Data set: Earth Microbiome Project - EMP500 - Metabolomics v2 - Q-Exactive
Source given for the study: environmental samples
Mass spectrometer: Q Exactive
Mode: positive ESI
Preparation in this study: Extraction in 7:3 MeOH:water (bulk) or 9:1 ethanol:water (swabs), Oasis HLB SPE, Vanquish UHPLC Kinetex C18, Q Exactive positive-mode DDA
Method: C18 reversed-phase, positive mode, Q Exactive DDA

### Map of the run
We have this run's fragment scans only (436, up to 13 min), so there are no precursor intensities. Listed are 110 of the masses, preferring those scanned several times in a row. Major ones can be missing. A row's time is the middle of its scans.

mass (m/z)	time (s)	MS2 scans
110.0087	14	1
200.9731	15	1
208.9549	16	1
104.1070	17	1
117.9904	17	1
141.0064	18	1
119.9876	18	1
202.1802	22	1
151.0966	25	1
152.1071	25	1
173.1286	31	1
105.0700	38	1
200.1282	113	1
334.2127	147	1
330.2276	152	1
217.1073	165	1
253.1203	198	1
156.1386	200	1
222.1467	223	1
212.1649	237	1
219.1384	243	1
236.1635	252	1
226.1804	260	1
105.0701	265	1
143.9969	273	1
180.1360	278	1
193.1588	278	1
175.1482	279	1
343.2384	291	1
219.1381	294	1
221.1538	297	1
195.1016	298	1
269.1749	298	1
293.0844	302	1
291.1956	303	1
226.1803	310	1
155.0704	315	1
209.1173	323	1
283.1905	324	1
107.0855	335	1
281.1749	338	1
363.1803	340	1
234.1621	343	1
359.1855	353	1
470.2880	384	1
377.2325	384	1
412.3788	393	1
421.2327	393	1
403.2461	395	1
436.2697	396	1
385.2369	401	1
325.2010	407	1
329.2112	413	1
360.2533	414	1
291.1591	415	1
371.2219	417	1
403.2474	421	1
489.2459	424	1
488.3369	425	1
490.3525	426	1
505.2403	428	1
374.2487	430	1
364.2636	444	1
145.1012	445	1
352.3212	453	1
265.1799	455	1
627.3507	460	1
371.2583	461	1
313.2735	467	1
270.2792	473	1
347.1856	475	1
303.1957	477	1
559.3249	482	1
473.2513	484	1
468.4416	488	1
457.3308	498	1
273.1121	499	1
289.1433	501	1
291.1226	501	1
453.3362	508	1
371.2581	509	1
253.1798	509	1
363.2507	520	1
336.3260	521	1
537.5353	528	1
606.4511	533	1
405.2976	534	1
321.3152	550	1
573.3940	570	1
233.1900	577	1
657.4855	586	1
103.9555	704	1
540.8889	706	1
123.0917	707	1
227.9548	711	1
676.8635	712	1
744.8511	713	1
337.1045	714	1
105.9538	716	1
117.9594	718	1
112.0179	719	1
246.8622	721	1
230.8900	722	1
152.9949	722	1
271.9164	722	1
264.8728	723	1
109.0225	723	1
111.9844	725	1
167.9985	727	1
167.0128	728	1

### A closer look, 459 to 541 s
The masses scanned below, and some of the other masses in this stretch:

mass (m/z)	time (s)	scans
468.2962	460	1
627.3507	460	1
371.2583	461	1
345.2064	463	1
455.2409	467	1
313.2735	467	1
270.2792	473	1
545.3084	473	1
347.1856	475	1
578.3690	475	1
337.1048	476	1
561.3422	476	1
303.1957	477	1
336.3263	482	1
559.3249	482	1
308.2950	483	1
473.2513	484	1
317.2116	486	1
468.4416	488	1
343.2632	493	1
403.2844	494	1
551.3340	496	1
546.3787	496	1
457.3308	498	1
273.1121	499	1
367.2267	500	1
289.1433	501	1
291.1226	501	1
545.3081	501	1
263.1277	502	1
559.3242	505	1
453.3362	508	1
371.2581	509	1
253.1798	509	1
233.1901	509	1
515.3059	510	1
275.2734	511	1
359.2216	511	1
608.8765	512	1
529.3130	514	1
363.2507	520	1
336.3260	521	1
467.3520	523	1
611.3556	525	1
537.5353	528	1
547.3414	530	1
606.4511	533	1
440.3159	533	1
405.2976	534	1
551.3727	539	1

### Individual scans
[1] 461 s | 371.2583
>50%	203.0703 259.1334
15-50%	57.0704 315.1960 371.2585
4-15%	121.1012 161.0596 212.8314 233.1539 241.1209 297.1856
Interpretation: The ion is C24H35O3+. Confidence 0.99.
Annotated peaks:
m/z 57.0704 C4H9+
m/z 121.1012 C9H13+
m/z 161.0596 C10H9O2+
m/z 203.0703 C12H11O3+
m/z 233.1539 C15H21O2+
m/z 259.1334 C16H19O3+
m/z 297.1856 C20H25O2+ (loss of C4H10O)
m/z 315.1960 C20H27O3+ (loss of C4H8)
m/z 371.2585 C24H35O3+ precursor

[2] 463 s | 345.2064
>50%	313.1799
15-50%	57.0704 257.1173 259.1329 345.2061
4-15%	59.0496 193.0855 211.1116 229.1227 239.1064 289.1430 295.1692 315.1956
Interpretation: The ion is C21H29O4+. Confidence 0.99.
Annotated peaks:
m/z 57.0704 C4H9+
m/z 59.0496 C3H7O+
m/z 193.0855 C11H13O3+
m/z 211.1116 C15H15O+
m/z 229.1227 C15H17O2+
m/z 257.1173 C16H17O3+ (loss of C5H12O)
m/z 259.1329 C16H19O3+ (loss of C5H10O)
m/z 289.1430 C17H21O4+ (loss of C4H8)
m/z 295.1692 C20H23O2+
m/z 313.1799 C20H25O3+ (loss of CH4O)
m/z 315.1956 C20H27O3+ (loss of CH2O)
m/z 345.2061 C21H29O4+ precursor

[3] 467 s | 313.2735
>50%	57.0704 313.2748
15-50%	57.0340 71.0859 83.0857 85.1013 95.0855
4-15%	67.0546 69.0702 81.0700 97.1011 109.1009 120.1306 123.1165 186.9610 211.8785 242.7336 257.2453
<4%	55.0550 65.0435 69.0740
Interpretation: The ion is C19H37O3+. Confidence 1.00. Class: Glycerolipids.
Annotated peaks:
m/z 55.0550 C4H7+
m/z 57.0340 C3H5O+
m/z 57.0704 C4H9+
m/z 67.0546 C5H7+
m/z 69.0702 C5H9+
m/z 71.0859 C5H11+
m/z 81.0700 C6H9+
m/z 83.0857 C6H11+
m/z 85.1013 C6H13+
m/z 95.0855 C7H11+
m/z 97.1011 C7H13+
m/z 109.1009 C8H13+
m/z 123.1165 C9H15+
m/z 313.2748 C19H37O3+ precursor

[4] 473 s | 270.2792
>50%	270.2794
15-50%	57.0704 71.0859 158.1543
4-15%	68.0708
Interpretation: Likely formula C17H35NO ([M+H]+, ion C17H36NO+). Confidence 0.97.
Annotated peaks:
m/z 57.0704 C4H9+
m/z 71.0859 C5H11+
m/z 158.1543 C9H20NO+
m/z 270.2794 C17H36NO+ precursor
Structure candidates for C17H35NO [M+H]+, most likely first:
N,N-bis(2-ethylhexyl)formamide, CCCCC(CC)CN(C=O)CC(CC)CCCC, p=0.28
N,N-dioctylformamide, CCCCCCCCN(C=O)CCCCCCCC, p=0.06
N-octylnonanamide, CCCCCCCCNC(=O)CCCCCCCC, p=0.04
not listed, p=0.62

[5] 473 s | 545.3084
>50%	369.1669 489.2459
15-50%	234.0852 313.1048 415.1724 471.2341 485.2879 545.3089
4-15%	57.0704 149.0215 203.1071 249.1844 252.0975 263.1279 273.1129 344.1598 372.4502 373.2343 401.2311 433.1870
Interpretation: Likely formula C29H46O8 ([M+Na]+, ion C29H46NaO8+). Confidence 0.97.
Annotated peaks:
m/z 57.0704 C4H9+
m/z 149.0215 C6H6NaO3+
m/z 203.1071 C13H15O2+
m/z 249.1844 C16H25O2+
m/z 263.1279 C15H19O4+
m/z 273.1129 C16H17O4+
m/z 313.1048 C16H18NaO5+
m/z 369.1669 C20H26NaO5+
m/z 373.2343 C21H34NaO4+
m/z 415.1724 C21H28NaO7+
m/z 471.2341 C25H36NaO7+ (loss of C4H10O)
m/z 485.2879 C27H42NaO6+ (loss of C2H4O2)
m/z 489.2459 C25H38NaO8+ (loss of C4H8)
m/z 545.3089 C29H46NaO8+ precursor

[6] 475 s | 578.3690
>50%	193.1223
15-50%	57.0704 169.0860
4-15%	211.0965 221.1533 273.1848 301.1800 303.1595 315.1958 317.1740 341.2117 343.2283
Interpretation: Likely formula C32H48O8 ([M+NH4]+, ion C32H52NO8+). Confidence 0.80.
Annotated peaks:
m/z 57.0704 C4H9+
m/z 169.0860 C9H13O3+
m/z 193.1223 C12H17O2+
m/z 211.0965 C11H15O4+
m/z 221.1533 C14H21O2+
m/z 273.1848 C18H25O2+
m/z 301.1800 C19H25O3+
m/z 303.1595 C18H23O4+
m/z 315.1958 C20H27O3+
m/z 317.1740 C19H25O4+
m/z 341.2117 C22H29O3+

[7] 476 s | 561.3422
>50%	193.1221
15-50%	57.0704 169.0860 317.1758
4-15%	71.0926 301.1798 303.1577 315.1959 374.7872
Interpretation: Elutes with scan 6, and together they fit one molecule, C32H48O8, as [M+NH4]+ there and [M+H]+ here. That would make the ion C32H49O8+.
Annotated peaks:
m/z 57.0704 C4H9+
m/z 169.0860 C9H13O3+
m/z 193.1221 C12H17O2+
m/z 301.1798 C19H25O3+
m/z 315.1959 C20H27O3+
m/z 317.1758 C19H25O4+

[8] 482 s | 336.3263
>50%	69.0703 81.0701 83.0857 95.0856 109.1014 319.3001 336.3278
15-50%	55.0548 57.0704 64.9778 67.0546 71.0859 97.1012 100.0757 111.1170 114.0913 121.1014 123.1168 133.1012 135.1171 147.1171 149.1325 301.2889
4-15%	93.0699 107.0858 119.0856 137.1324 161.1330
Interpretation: A weak lead: FA 22:2 amide, C22H41NO, [M+H]+. Confidence 0.91.
Annotated peaks:
m/z 55.0548 C4H7+
m/z 57.0704 C4H9+
m/z 67.0546 C5H7+
m/z 69.0703 C5H9+
m/z 71.0859 C5H11+
m/z 81.0701 C6H9+
m/z 83.0857 C6H11+
m/z 93.0699 C7H9+
m/z 95.0856 C7H11+
m/z 97.1012 C7H13+
m/z 100.0757 C5H10NO+
m/z 107.0858 C8H11+
m/z 109.1014 C8H13+
m/z 111.1170 C8H15+
m/z 114.0913 C6H12NO+
m/z 119.0856 C9H11+
m/z 121.1014 C9H13+
m/z 123.1168 C9H15+
m/z 133.1012 C10H13+
m/z 135.1171 C10H15+
m/z 137.1324 C10H17+
m/z 147.1171 C11H15+
m/z 149.1325 C11H17+
m/z 161.1330 C12H17+
m/z 301.2889 C22H37+ (loss of H2O + NH3)
m/z 319.3001 C22H39O+ (loss of NH3)
m/z 336.3278 C22H42NO+ precursor

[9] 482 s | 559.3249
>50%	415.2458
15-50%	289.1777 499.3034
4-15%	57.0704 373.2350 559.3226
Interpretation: Likely formula C30H48O8 ([M+Na]+, ion C30H48NaO8+). Confidence 0.83.
Annotated peaks:
m/z 57.0704 C4H9+
m/z 289.1777 C16H26NaO3+
m/z 373.2350 C21H34NaO4+
m/z 415.2458 C23H36NaO5+
m/z 499.3034 C28H44NaO6+ (loss of C2H4O2)
m/z 559.3226 C30H48NaO8+ precursor

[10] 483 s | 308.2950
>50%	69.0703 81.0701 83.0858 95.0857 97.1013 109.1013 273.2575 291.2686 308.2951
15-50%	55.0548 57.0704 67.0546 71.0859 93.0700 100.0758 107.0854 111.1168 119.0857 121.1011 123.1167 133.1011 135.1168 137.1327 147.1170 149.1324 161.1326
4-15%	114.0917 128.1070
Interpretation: Likely formula C20H37NO ([M+H]+, ion C20H38NO+). Confidence 0.87.
Annotated peaks:
m/z 55.0548 C4H7+
m/z 57.0704 C4H9+
m/z 67.0546 C5H7+
m/z 69.0703 C5H9+
m/z 71.0859 C5H11+
m/z 81.0701 C6H9+
m/z 83.0858 C6H11+
m/z 93.0700 C7H9+
m/z 95.0857 C7H11+
m/z 97.1013 C7H13+
m/z 100.0758 C5H10NO+
m/z 107.0854 C8H11+
m/z 109.1013 C8H13+
m/z 111.1168 C8H15+
m/z 114.0917 C6H12NO+
m/z 119.0857 C9H11+
m/z 121.1011 C9H13+
m/z 123.1167 C9H15+
m/z 128.1070 C7H14NO+
m/z 133.1011 C10H13+
m/z 135.1168 C10H15+
m/z 137.1327 C10H17+
m/z 147.1170 C11H15+
m/z 149.1324 C11H17+
m/z 161.1326 C12H17+
m/z 273.2575 C20H33+ (loss of H2O + NH3)
m/z 291.2686 C20H35O+ (loss of NH3)
m/z 308.2951 C20H38NO+ precursor

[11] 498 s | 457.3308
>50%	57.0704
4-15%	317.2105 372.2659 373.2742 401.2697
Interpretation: Best ion formula, uncertain: C29H45O4+. A better scan would help confirm this. Confidence 0.77.
Annotated peaks:
m/z 57.0704 C4H9+
m/z 317.2105 C20H29O3+
m/z 372.2659 C24H36O3+•
m/z 373.2742 C24H37O3+ (loss of C5H8O)
m/z 401.2697 C25H37O4+ (loss of C4H8)

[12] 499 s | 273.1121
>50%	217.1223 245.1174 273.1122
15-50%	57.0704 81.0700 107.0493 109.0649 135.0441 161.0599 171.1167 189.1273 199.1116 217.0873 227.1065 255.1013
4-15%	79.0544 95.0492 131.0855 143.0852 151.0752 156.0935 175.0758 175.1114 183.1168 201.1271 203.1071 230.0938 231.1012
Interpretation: The ion is C16H17O4+. Confidence 1.00.
Annotated peaks:
m/z 57.0704 C4H9+
m/z 79.0544 C6H7+
m/z 81.0700 C6H9+
m/z 95.0492 C6H7O+
m/z 107.0493 C7H7O+
m/z 109.0649 C7H9O+
m/z 131.0855 C10H11+
m/z 135.0441 C8H7O2+
m/z 143.0852 C11H11+
m/z 151.0752 C9H11O2+
m/z 156.0935 C12H12+•
m/z 161.0599 C10H9O2+
m/z 171.1167 C13H15+
m/z 175.0758 C11H11O2+ (loss of C5H6O2)
m/z 175.1114 C12H15O+ (loss of C4H2O3)
m/z 183.1168 C14H15+ (loss of C2H2O4)
m/z 189.1273 C13H17O+ (loss of C3O3)
m/z 199.1116 C14H15O+ (loss of C2H2O3)
m/z 201.1271 C14H17O+ (loss of C2O3)
m/z 203.1071 C13H15O2+ (loss of C3H2O2)
m/z 217.1223 C14H17O2+ (loss of C2O2)
m/z 227.1065 C15H15O2+ (loss of CH2O2)
m/z 230.0938 C14H14O3+•
m/z 231.1012 C14H15O3+ (loss of C2H2O)
m/z 245.1174 C15H17O3+ (loss of CO)
m/z 255.1013 C16H15O3+ (loss of H2O)
m/z 273.1122 C16H17O4+ precursor

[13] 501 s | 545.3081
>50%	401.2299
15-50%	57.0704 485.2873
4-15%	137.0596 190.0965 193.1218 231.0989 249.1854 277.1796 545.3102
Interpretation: Likely formula C29H46O8 ([M+Na]+, ion C29H46NaO8+). Confidence 0.87.
Annotated peaks:
m/z 57.0704 C4H9+
m/z 137.0596 C8H9O2+
m/z 193.1218 C12H17O2+
m/z 231.0989 C12H16NaO3+
m/z 249.1854 C16H25O2+
m/z 277.1796 C17H25O3+
m/z 401.2299 C22H34NaO5+
m/z 485.2873 C27H42NaO6+ (loss of C2H4O2)
m/z 545.3102 C29H46NaO8+ precursor

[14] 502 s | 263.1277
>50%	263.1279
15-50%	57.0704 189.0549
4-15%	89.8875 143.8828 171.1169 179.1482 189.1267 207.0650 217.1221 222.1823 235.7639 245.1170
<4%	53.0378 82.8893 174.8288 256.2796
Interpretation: Likely formula C15H18O4 ([M+H]+, ion C15H19O4+). Confidence 0.90.
Annotated peaks:
m/z 53.0378 C4H5+
m/z 57.0704 C4H9+
m/z 171.1169 C13H15+ (loss of C2H4O4)
m/z 189.0549 C11H9O3+ (loss of C4H10O)
m/z 189.1267 C13H17O+ (loss of C2H2O3)
m/z 207.0650 C11H11O4+ (loss of C4H8)
m/z 217.1221 C14H17O2+ (loss of CH2O2)
m/z 245.1170 C15H17O3+ (loss of H2O)
m/z 263.1279 C15H19O4+ precursor

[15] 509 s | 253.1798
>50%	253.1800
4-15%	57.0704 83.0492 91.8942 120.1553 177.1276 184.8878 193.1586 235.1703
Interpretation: Likely formula C15H24O3 ([M+H]+, ion C15H25O3+). Confidence 0.87.
Annotated peaks:
m/z 57.0704 C4H9+
m/z 83.0492 C5H7O+
m/z 177.1276 C12H17O+ (loss of C3H8O2)
m/z 193.1586 C13H21O+ (loss of C2H4O2)
m/z 235.1703 C15H23O2+ (loss of H2O)
m/z 253.1800 C15H25O3+ precursor

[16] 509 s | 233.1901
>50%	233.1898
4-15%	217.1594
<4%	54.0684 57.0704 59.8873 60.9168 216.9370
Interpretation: Best ion formula, uncertain: C16H25O+. Confidence 0.88.
Annotated peaks:
m/z 57.0704 C4H9+
m/z 217.1594 C15H21O+ (loss of CH4)
m/z 233.1898 C16H25O+ precursor

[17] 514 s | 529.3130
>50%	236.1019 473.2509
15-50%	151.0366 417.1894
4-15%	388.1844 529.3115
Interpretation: Neutral losses: C4H8 to 473.2509. Formula candidates: C29H46NaO7+ 0.46.

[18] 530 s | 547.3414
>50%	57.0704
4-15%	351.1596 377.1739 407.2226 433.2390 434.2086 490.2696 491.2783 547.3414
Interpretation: Formula candidates: C35H47O5+ 0.80. If C35H47O5+: fragment formulas: 491.2783 C31H39O5+, 433.2390 C28H33O4+, 407.2226 C26H31O4+, 377.1739 C24H25O4+, 351.1596 C22H23O4+, 57.0704 C4H9+.

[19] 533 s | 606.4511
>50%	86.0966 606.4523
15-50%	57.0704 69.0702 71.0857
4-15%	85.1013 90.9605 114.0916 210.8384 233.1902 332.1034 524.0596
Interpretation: Formula candidates: C39H60NO4+ 0.65; C32H65NO7P+ 0.09. If C39H60NO4+: fragment formulas: 233.1902 C16H25O+, 114.0916 C6H12NO+, 86.0966 C5H12N+, 85.1013 C6H13+, 71.0857 C5H11+, 69.0702 C5H9+, 57.0704 C4H9+.

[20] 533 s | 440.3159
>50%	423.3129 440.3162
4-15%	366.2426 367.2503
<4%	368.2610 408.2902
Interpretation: Likely formula C28H41NO3 ([M+H]+, ion C28H42NO3+). Confidence 0.71.
Annotated peaks:
m/z 366.2426 C24H32NO2+ (loss of C4H10O)
m/z 408.2902 C27H38NO2+ (loss of CH4O)
m/z 423.3129 C28H41NO2+•
m/z 440.3162 C28H42NO3+ precursor

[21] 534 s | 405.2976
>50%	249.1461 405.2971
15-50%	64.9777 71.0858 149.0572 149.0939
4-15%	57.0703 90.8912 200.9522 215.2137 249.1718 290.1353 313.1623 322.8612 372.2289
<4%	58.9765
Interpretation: By mass alone: 71.0858 C5H11+, 57.0703 C4H9+.

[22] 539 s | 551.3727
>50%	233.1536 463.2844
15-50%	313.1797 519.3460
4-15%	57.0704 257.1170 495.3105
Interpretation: Likely formula C35H50O5 ([M+H]+, ion C35H51O5+). Confidence 0.71.
Annotated peaks:
m/z 57.0704 C4H9+
m/z 233.1536 C15H21O2+
m/z 257.1170 C16H17O3+
m/z 313.1797 C20H25O3+
m/z 463.2844 C30H39O4+ (loss of C5H12O)
m/z 495.3105 C31H43O5+ (loss of C4H8)
m/z 519.3460 C34H47O4+ (loss of CH4O)

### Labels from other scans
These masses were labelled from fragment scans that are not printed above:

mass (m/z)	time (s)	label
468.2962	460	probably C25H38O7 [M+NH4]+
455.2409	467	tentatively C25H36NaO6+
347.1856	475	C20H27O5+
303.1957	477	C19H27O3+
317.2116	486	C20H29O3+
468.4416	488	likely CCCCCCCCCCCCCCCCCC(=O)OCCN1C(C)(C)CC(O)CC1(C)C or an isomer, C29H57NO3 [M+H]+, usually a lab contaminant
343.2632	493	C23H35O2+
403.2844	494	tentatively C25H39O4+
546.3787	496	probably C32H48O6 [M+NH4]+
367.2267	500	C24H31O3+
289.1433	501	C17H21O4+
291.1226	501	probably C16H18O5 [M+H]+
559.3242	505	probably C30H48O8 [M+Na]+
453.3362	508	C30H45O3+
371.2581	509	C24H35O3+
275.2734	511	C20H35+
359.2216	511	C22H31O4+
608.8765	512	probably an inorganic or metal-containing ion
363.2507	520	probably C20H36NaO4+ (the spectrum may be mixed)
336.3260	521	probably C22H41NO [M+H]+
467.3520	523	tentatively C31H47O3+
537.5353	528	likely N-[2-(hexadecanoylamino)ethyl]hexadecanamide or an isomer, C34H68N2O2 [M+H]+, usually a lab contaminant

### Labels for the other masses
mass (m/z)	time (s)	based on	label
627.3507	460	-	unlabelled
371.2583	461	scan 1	C24H35O3+
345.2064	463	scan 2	C21H29O4+
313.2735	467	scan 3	C19H37O3+
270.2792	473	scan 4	probably C17H35NO [M+H]+
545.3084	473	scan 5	probably C29H46O8 [M+Na]+
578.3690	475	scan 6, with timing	probably [M+NH4]+ of the molecule that gives 561.3422 (C32H48O8)
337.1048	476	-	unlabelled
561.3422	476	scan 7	probably C32H48O8 [M+H]+
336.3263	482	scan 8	tentatively FA 22:2 amide, C22H41NO [M+H]+, usually a lab contaminant
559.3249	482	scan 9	probably C30H48O8 [M+Na]+
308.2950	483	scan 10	probably C20H37NO [M+H]+
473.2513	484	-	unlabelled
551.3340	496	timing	probably [M+Na]+ of the molecule that gives 546.3787 (C32H48O6)
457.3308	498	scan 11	tentatively C29H45O4+
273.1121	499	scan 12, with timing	probably [M+H-H2O]+ of the molecule that gives 291.1226 (C16H18O5)
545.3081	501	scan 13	probably C29H46O8 [M+Na]+
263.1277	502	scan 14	probably C15H18O4 [M+H]+
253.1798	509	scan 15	probably C15H24O3 [M+H]+
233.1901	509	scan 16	tentatively C16H25O+
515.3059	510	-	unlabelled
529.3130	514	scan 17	unlabelled
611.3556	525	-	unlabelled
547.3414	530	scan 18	unlabelled
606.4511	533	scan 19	unlabelled
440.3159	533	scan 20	probably C28H41NO3 [M+H]+
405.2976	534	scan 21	unlabelled
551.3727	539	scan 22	probably C35H50O5 [M+H]+

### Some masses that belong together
- At 476 s, 2 masses probably come from one molecule, C32H48O8: 561.3422 [M+H]+ and 578.3690 [M+NH4]+.
- At 496 s, 2 masses probably come from one molecule, C32H48O6: 546.3787 [M+NH4]+ and 551.3340 [M+Na]+.
- At 501 s, 2 masses probably come from one molecule, C16H18O5: 291.1226 [M+H]+ and 273.1121 [M+H-H2O]+.